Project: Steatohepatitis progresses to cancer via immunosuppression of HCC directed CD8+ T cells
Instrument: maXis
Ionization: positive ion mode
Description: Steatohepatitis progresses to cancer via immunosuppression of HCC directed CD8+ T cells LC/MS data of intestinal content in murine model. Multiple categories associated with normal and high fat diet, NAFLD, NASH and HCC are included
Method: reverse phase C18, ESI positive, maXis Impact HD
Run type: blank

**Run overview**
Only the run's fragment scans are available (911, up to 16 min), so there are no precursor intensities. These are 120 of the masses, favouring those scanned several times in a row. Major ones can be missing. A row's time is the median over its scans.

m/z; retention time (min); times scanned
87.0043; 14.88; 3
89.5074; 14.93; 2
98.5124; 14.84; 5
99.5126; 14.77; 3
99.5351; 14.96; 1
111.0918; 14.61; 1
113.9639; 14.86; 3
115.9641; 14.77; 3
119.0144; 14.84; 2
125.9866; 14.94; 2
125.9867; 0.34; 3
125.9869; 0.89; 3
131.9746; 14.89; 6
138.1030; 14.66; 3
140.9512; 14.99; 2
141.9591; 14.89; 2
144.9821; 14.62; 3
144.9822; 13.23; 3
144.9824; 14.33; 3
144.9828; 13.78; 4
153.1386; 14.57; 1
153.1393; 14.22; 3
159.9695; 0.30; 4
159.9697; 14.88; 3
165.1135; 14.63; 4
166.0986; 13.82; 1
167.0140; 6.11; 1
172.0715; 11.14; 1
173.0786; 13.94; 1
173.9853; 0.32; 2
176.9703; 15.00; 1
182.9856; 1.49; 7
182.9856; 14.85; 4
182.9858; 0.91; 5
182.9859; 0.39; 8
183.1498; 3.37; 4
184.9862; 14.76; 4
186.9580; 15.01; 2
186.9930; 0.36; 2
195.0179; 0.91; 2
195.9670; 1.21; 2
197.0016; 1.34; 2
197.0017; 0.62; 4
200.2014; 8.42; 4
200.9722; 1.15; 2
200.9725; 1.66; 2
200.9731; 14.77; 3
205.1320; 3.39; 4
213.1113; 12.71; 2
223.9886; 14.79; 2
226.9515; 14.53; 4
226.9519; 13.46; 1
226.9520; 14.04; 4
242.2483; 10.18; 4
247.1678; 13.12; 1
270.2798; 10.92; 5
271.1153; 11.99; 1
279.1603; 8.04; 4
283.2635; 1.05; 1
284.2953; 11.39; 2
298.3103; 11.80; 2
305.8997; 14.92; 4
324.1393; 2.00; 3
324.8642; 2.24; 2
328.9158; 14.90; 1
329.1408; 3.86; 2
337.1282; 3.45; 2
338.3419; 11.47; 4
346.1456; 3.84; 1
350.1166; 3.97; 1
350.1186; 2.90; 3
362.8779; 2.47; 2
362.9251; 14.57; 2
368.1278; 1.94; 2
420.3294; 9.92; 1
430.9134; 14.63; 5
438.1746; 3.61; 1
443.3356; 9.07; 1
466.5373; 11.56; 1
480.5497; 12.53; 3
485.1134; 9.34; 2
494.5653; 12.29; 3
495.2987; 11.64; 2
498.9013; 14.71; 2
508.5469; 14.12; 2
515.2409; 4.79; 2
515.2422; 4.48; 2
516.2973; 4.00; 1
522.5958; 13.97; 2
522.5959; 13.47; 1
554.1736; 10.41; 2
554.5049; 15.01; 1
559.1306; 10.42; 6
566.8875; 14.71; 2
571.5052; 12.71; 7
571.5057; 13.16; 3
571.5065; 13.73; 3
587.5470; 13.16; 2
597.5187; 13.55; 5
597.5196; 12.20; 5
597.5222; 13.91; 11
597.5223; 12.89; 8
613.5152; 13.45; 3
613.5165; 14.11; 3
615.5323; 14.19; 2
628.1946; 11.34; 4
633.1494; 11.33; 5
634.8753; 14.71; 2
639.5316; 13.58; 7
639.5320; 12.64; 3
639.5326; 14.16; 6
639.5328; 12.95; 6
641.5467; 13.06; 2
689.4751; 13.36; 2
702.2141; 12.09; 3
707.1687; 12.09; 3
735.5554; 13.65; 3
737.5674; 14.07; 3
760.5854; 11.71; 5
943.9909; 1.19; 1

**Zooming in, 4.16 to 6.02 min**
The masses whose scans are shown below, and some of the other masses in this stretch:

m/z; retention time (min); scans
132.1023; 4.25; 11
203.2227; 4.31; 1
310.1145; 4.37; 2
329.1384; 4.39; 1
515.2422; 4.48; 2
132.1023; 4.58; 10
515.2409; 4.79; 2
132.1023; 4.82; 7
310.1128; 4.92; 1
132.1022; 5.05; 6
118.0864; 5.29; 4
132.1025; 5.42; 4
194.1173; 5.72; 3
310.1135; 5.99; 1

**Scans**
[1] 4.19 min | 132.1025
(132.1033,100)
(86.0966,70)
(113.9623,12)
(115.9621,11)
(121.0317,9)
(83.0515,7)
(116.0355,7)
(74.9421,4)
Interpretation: Ion C6H14NO2+, likely [M+H]+ of C6H13NO2; structure open. This scan alone may not settle the call. (p = 0.87).
Assigned peaks:
m/z 132.1033 C6H14NO2+ (precursor)
m/z 86.0966 C5H12N+
Ranked candidates for C6H13NO2 [M+H]+:
Leucine, CC(C)CC(N)C(=O)O: 0.23
not listed: 0.77

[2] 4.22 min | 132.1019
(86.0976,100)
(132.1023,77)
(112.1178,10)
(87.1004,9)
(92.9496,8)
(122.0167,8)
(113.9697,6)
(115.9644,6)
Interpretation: [M+H]+ of C6H13NO2; a weak lead is Leucine, CC(C)CC(N)C(=O)O or something close to it. This scan alone may not settle the call. (p = 0.54).
Assigned peaks:
m/z 132.1023 C6H14NO2+ (precursor)
m/z 86.0976 C5H12N+

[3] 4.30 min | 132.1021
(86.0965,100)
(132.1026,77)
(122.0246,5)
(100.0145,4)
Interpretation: Ion C6H14NO2+, likely [M+H]+ of C6H13NO2; structure open. (p = 0.87).
Assigned peaks:
m/z 132.1026 C6H14NO2+ (precursor)
m/z 86.0965 C5H12N+
Ranked candidates for C6H13NO2 [M+H]+:
Isoleucine, CCC(C)C(N)C(=O)O: 0.26
Leucine, CC(C)CC(N)C(=O)O: 0.06
not listed: 0.68

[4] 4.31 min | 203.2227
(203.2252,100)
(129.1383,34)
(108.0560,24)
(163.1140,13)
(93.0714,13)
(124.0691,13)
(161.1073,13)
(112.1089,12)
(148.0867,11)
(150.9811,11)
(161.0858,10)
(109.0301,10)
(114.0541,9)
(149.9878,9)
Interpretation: [M+H]+ of C10H26N4; a weak lead is Spermine, NCCCNCCCCNCCCN or something close to it.

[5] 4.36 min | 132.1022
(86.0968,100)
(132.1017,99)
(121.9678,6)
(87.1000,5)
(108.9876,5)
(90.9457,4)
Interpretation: [M+H]+ of C6H13NO2; a weak lead is Leucine, CC(C)CC(N)C(=O)O or something close to it. (p = 0.63).
Assigned peaks:
m/z 132.1017 C6H14NO2+ (precursor)
m/z 86.0968 C5H12N+

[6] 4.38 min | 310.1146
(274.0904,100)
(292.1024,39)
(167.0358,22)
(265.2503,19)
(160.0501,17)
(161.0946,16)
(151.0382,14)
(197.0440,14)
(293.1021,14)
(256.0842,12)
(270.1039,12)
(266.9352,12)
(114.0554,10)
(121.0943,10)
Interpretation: Ion C11H20NO9+, likely [M+H]+ of C11H19NO9; structure open. (p = 0.90).
Assigned peaks:
m/z 292.1024 C11H18NO8+
m/z 274.0904 C11H16NO7+
m/z 256.0842 C11H14NO6+
m/z 197.0440 C9H9O5+
m/z 151.0382 C8H7O3+
m/z 114.0554 C5H8NO2+
Ranked candidates for C11H19NO9 [M+H]+:
N-acetylneuraminate, CC(=O)NC1C(O)CC(O)(C(=O)O)OC1C(O)C(O)CO: 0.24
CC(=O)NC1C(O)CC2(OC1C(O)C(O)CO)OC2(O)O: 0.13
CC(=O)NC(C(O)C(O)CO)C1OC(O)(C(=O)O)CC1O: 0.11
CC(=O)NC1C(O)CC(O)(C(=O)O)OC(C(O)CO)C1O: 0.04
not listed: 0.48

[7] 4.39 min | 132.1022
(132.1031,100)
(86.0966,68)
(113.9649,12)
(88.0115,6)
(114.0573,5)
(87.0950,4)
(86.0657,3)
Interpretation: Ion C6H14NO2+, likely [M+H]+ of C6H13NO2; structure open. This scan alone may not settle the call. (p = 0.90).
Assigned peaks:
m/z 132.1031 C6H14NO2+ (precursor)
m/z 86.0966 C5H12N+
Ranked candidates for C6H13NO2 [M+H]+:
Isoleucine, CCC(C)C(N)C(=O)O: 0.27
Leucine, CC(C)CC(N)C(=O)O: 0.04
not listed: 0.69

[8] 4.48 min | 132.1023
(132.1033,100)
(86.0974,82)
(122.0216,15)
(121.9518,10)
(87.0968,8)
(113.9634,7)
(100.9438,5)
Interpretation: [M+H]+ of C6H13NO2; a weak lead is Leucine, CC(C)CC(N)C(=O)O or something close to it. This scan alone may not settle the call. (p = 0.56).
Assigned peaks:
m/z 132.1033 C6H14NO2+ (precursor)
m/z 86.0974 C5H12N+

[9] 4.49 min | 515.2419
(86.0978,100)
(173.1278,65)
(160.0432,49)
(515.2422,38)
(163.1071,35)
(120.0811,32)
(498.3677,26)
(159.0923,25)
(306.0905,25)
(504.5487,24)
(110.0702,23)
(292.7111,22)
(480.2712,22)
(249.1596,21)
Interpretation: Fragments with one fitting formula: 120.0811 C8H10N+, 86.0978 C5H12N+. Possible markers: 120.0811 (phenylalanine immonium), 86.0978 (leucine or isoleucine immonium).

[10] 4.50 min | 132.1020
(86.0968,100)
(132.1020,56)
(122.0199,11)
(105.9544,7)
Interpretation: [M+H]+ of C6H13NO2; a weak lead is Leucine, CC(C)CC(N)C(=O)O or something close to it. (p = 0.60).
Assigned peaks:
m/z 132.1020 C6H14NO2+ (precursor)
m/z 86.0968 C5H12N+

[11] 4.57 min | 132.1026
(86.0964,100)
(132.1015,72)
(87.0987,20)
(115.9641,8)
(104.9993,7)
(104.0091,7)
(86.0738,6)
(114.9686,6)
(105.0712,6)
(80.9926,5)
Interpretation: Ion C6H14NO2+, likely [M+H]+ of C6H13NO2; structure open. This scan alone may not settle the call. (p = 0.85).
Assigned peaks:
m/z 132.1015 C6H14NO2+ (precursor)
m/z 86.0964 C5H12N+
Ranked candidates for C6H13NO2 [M+H]+:
Isoleucine, CCC(C)C(N)C(=O)O: 0.23
Leucine, CC(C)CC(N)C(=O)O: 0.05
not listed: 0.72

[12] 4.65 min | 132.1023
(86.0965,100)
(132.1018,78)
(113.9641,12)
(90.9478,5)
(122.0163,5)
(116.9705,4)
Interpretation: [M+H]+ of C6H13NO2; a weak lead is Leucine, CC(C)CC(N)C(=O)O or something close to it. (p = 0.60).
Assigned peaks:
m/z 132.1018 C6H14NO2+ (precursor)
m/z 86.0965 C5H12N+

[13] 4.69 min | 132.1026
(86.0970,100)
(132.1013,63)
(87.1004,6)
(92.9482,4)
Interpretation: Ion C6H14NO2+, likely [M+H]+ of C6H13NO2; structure open. (p = 0.90).
Assigned peaks:
m/z 132.1013 C6H14NO2+ (precursor)
m/z 86.0970 C5H12N+
Ranked candidates for C6H13NO2 [M+H]+:
Isoleucine, CCC(C)C(N)C(=O)O: 0.26
Leucine, CC(C)CC(N)C(=O)O: 0.06
not listed: 0.68

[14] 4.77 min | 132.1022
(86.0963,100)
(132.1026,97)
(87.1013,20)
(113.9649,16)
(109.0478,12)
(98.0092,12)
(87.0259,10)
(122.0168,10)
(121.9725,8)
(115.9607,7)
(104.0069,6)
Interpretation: [M+H]+ of C6H13NO2; a weak lead is Leucine, CC(C)CC(N)C(=O)O or something close to it. This scan alone may not settle the call. (p = 0.56).
Assigned peaks:
m/z 132.1026 C6H14NO2+ (precursor)
m/z 86.0963 C5H12N+

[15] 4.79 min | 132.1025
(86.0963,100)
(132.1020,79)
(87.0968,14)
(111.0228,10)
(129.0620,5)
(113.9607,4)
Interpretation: [M+H]+ of C6H13NO2; a weak lead is Leucine, CC(C)CC(N)C(=O)O or something close to it. This scan alone may not settle the call. (p = 0.57).
Assigned peaks:
m/z 132.1020 C6H14NO2+ (precursor)
m/z 86.0963 C5H12N+

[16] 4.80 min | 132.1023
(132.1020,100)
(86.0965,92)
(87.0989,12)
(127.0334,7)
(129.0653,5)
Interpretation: [M+H]+ of C6H13NO2; a weak lead is Leucine, CC(C)CC(N)C(=O)O or something close to it. This scan alone may not settle the call. (p = 0.57).
Assigned peaks:
m/z 132.1020 C6H14NO2+ (precursor)
m/z 86.0965 C5H12N+

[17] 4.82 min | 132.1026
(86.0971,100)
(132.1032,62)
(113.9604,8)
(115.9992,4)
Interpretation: [M+H]+ of C6H13NO2; a weak lead is Leucine, CC(C)CC(N)C(=O)O or something close to it. (p = 0.61). Likely class: Carboxylic acids and derivatives.
Assigned peaks:
m/z 132.1032 C6H14NO2+ (precursor)
m/z 86.0971 C5H12N+

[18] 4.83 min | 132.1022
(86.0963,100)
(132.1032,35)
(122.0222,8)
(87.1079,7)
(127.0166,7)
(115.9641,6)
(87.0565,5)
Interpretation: Ion C6H14NO2+, likely [M+H]+ of C6H13NO2; structure open. This scan alone may not settle the call. (p = 0.88).
Assigned peaks:
m/z 132.1032 C6H14NO2+ (precursor)
m/z 86.0963 C5H12N+
Ranked candidates for C6H13NO2 [M+H]+:
Isoleucine, CCC(C)C(N)C(=O)O: 0.23
Leucine, CC(C)CC(N)C(=O)O: 0.05
not listed: 0.72

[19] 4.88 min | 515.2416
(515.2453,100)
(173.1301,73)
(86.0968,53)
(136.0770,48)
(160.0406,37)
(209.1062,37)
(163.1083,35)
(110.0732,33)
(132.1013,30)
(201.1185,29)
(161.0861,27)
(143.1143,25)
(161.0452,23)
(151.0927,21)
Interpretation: Fragments with one fitting formula: 86.0968 C5H12N+. Possible markers: 86.0968 (leucine or isoleucine immonium).

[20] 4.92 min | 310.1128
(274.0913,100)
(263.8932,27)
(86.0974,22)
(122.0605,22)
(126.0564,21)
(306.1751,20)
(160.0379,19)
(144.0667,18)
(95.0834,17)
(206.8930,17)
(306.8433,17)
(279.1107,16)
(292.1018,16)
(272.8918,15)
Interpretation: Ion formula probably C11H20NO9+. The call may need more than this one scan.

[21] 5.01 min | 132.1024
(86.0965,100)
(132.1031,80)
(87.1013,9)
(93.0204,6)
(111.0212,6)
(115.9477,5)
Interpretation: [M+H]+ of C6H13NO2; a weak lead is Leucine, CC(C)CC(N)C(=O)O or something close to it. (p = 0.64).
Assigned peaks:
m/z 132.1031 C6H14NO2+ (precursor)
m/z 86.0965 C5H12N+

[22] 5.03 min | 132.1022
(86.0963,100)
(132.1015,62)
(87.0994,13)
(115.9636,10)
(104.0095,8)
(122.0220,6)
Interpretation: [M+H]+ of C6H13NO2; a weak lead is Leucine, CC(C)CC(N)C(=O)O or something close to it. This scan alone may not settle the call. (p = 0.59).
Assigned peaks:
m/z 132.1015 C6H14NO2+ (precursor)
m/z 86.0963 C5H12N+

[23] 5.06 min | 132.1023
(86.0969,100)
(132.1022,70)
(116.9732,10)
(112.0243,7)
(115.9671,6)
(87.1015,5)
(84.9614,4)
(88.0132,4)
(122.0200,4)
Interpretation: Ion C6H14NO2+, likely [M+H]+ of C6H13NO2; structure open. (p = 0.92). Likely class: Carboxylic acids and derivatives. This scan alone may not settle the call.
Assigned peaks:
m/z 132.1022 C6H14NO2+ (precursor)
m/z 86.0969 C5H12N+
Ranked candidates for C6H13NO2 [M+H]+:
Leucine, CC(C)CC(N)C(=O)O: 0.41
Isoleucine, CCC(C)C(N)C(=O)O: 0.08
not listed: 0.51

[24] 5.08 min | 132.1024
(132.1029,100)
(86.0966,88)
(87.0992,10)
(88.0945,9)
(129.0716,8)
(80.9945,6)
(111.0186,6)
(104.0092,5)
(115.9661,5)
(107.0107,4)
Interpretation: [M+H]+ of C6H13NO2; a weak lead is Leucine, CC(C)CC(N)C(=O)O or something close to it. This scan alone may not settle the call. (p = 0.57).
Assigned peaks:
m/z 132.1029 C6H14NO2+ (precursor)
m/z 86.0966 C5H12N+

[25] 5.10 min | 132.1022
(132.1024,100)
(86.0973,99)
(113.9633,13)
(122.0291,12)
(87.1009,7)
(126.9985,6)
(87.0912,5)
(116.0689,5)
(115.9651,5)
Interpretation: [M+H]+ of C6H13NO2; a weak lead is Leucine, CC(C)CC(N)C(=O)O or something close to it. (p = 0.60).
Assigned peaks:
m/z 132.1024 C6H14NO2+ (precursor)
m/z 116.0689 C5H10NO2+
m/z 86.0973 C5H12N+

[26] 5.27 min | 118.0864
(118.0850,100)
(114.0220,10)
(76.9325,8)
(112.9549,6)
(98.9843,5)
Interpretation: Ion formula probably C5H12NO2+.

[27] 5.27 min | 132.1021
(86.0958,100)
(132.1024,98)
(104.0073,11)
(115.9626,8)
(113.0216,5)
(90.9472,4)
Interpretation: Ion C6H14NO2+, likely [M+H]+ of C6H13NO2; structure open. This scan alone may not settle the call. (p = 0.92).
Assigned peaks:
m/z 132.1024 C6H14NO2+ (precursor)
m/z 86.0958 C5H12N+
Ranked candidates for C6H13NO2 [M+H]+:
Leucine, CC(C)CC(N)C(=O)O: 0.12
Isoleucine, CCC(C)C(N)C(=O)O: 0.06
not listed: 0.82

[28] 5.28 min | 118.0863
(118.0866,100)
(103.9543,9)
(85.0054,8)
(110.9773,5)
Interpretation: Ion formula probably C5H12NO2+.

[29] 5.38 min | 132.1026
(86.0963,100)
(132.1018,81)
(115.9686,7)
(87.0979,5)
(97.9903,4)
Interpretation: Ion C6H14NO2+, likely [M+H]+ of C6H13NO2; structure open. (p = 0.91). Likely class: Carboxylic acids and derivatives.
Assigned peaks:
m/z 132.1018 C6H14NO2+ (precursor)
m/z 86.0963 C5H12N+
Ranked candidates for C6H13NO2 [M+H]+:
Leucine, CC(C)CC(N)C(=O)O: 0.26
not listed: 0.74

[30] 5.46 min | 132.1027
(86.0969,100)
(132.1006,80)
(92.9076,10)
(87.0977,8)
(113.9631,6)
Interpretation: [M+H]+ of C6H13NO2; a weak lead is Leucine, CC(C)CC(N)C(=O)O or something close to it. (p = 0.61).
Assigned peaks:
m/z 132.1006 C6H14NO2+ (precursor)
m/z 86.0969 C5H12N+

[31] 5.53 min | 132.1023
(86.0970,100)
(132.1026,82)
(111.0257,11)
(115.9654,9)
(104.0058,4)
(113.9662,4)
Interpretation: [M+H]+ of C6H13NO2; a weak lead is Leucine, CC(C)CC(N)C(=O)O or something close to it. This scan alone may not settle the call. (p = 0.56).
Assigned peaks:
m/z 132.1026 C6H14NO2+ (precursor)
m/z 86.0970 C5H12N+

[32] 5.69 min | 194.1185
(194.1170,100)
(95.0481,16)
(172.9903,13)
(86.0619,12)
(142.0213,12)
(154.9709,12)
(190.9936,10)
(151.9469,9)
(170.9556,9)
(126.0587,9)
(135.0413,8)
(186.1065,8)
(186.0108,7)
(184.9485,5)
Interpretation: Ion formula probably C11H16NO2+. This scan alone may not settle the call.

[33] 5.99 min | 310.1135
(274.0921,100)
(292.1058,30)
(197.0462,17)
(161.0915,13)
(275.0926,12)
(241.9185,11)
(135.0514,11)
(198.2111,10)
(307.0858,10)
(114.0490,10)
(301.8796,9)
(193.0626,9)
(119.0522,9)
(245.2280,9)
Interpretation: Ion C11H20NO9+, likely [M+H]+ of C11H19NO9; structure open. (p = 0.72).
Assigned peaks:
m/z 274.0921 C11H16NO7+
m/z 197.0462 C9H9O5+
Ranked candidates for C11H19NO9 [M+H]+:
CC(=O)NC(C(O)C(O)CO)C1OC(O)(C(=O)O)CC1O: 0.19
N-acetylneuraminate, CC(=O)NC1C(O)CC(O)(C(=O)O)OC1C(O)C(O)CO: 0.14
Aceneuramic acid, CC(=O)NC(C(O)CC(=O)C(=O)O)C(O)C(O)C(O)CO: 0.10
not listed: 0.57

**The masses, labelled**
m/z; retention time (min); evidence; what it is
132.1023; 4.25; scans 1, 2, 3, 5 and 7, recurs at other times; tentatively Leucine or an isomer, C6H13NO2 [M+H]+ (perhaps background, or a peak's tail)
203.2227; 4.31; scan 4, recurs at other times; tentatively Spermine or an isomer, C10H26N4 [M+H]+ (perhaps background, or a peak's tail)
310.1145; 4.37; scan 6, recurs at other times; probably C11H19NO9 [M+H]+ (perhaps background, or a peak's tail)
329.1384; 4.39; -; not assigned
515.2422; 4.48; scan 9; not assigned
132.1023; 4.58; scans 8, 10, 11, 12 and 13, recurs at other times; tentatively Leucine or an isomer, C6H13NO2 [M+H]+ (perhaps background, or a peak's tail)
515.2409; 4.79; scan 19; not assigned
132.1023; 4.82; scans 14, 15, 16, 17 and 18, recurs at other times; tentatively Leucine or an isomer, C6H13NO2 [M+H]+ (perhaps background, or a peak's tail)
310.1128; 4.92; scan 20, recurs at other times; tentatively C11H20NO9+ (perhaps background, or a peak's tail)
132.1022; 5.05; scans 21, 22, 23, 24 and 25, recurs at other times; tentatively Leucine or an isomer, C6H13NO2 [M+H]+ (perhaps background, or a peak's tail)
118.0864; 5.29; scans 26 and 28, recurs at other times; tentatively C5H12NO2+ (perhaps background, or a peak's tail)
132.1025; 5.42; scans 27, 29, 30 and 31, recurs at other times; tentatively Leucine or an isomer, C6H13NO2 [M+H]+ (perhaps background, or a peak's tail)
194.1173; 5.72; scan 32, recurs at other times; tentatively C11H16NO2+ (perhaps background, or a peak's tail)
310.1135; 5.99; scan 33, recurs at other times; probably C11H19NO9 [M+H]+ (perhaps background, or a peak's tail)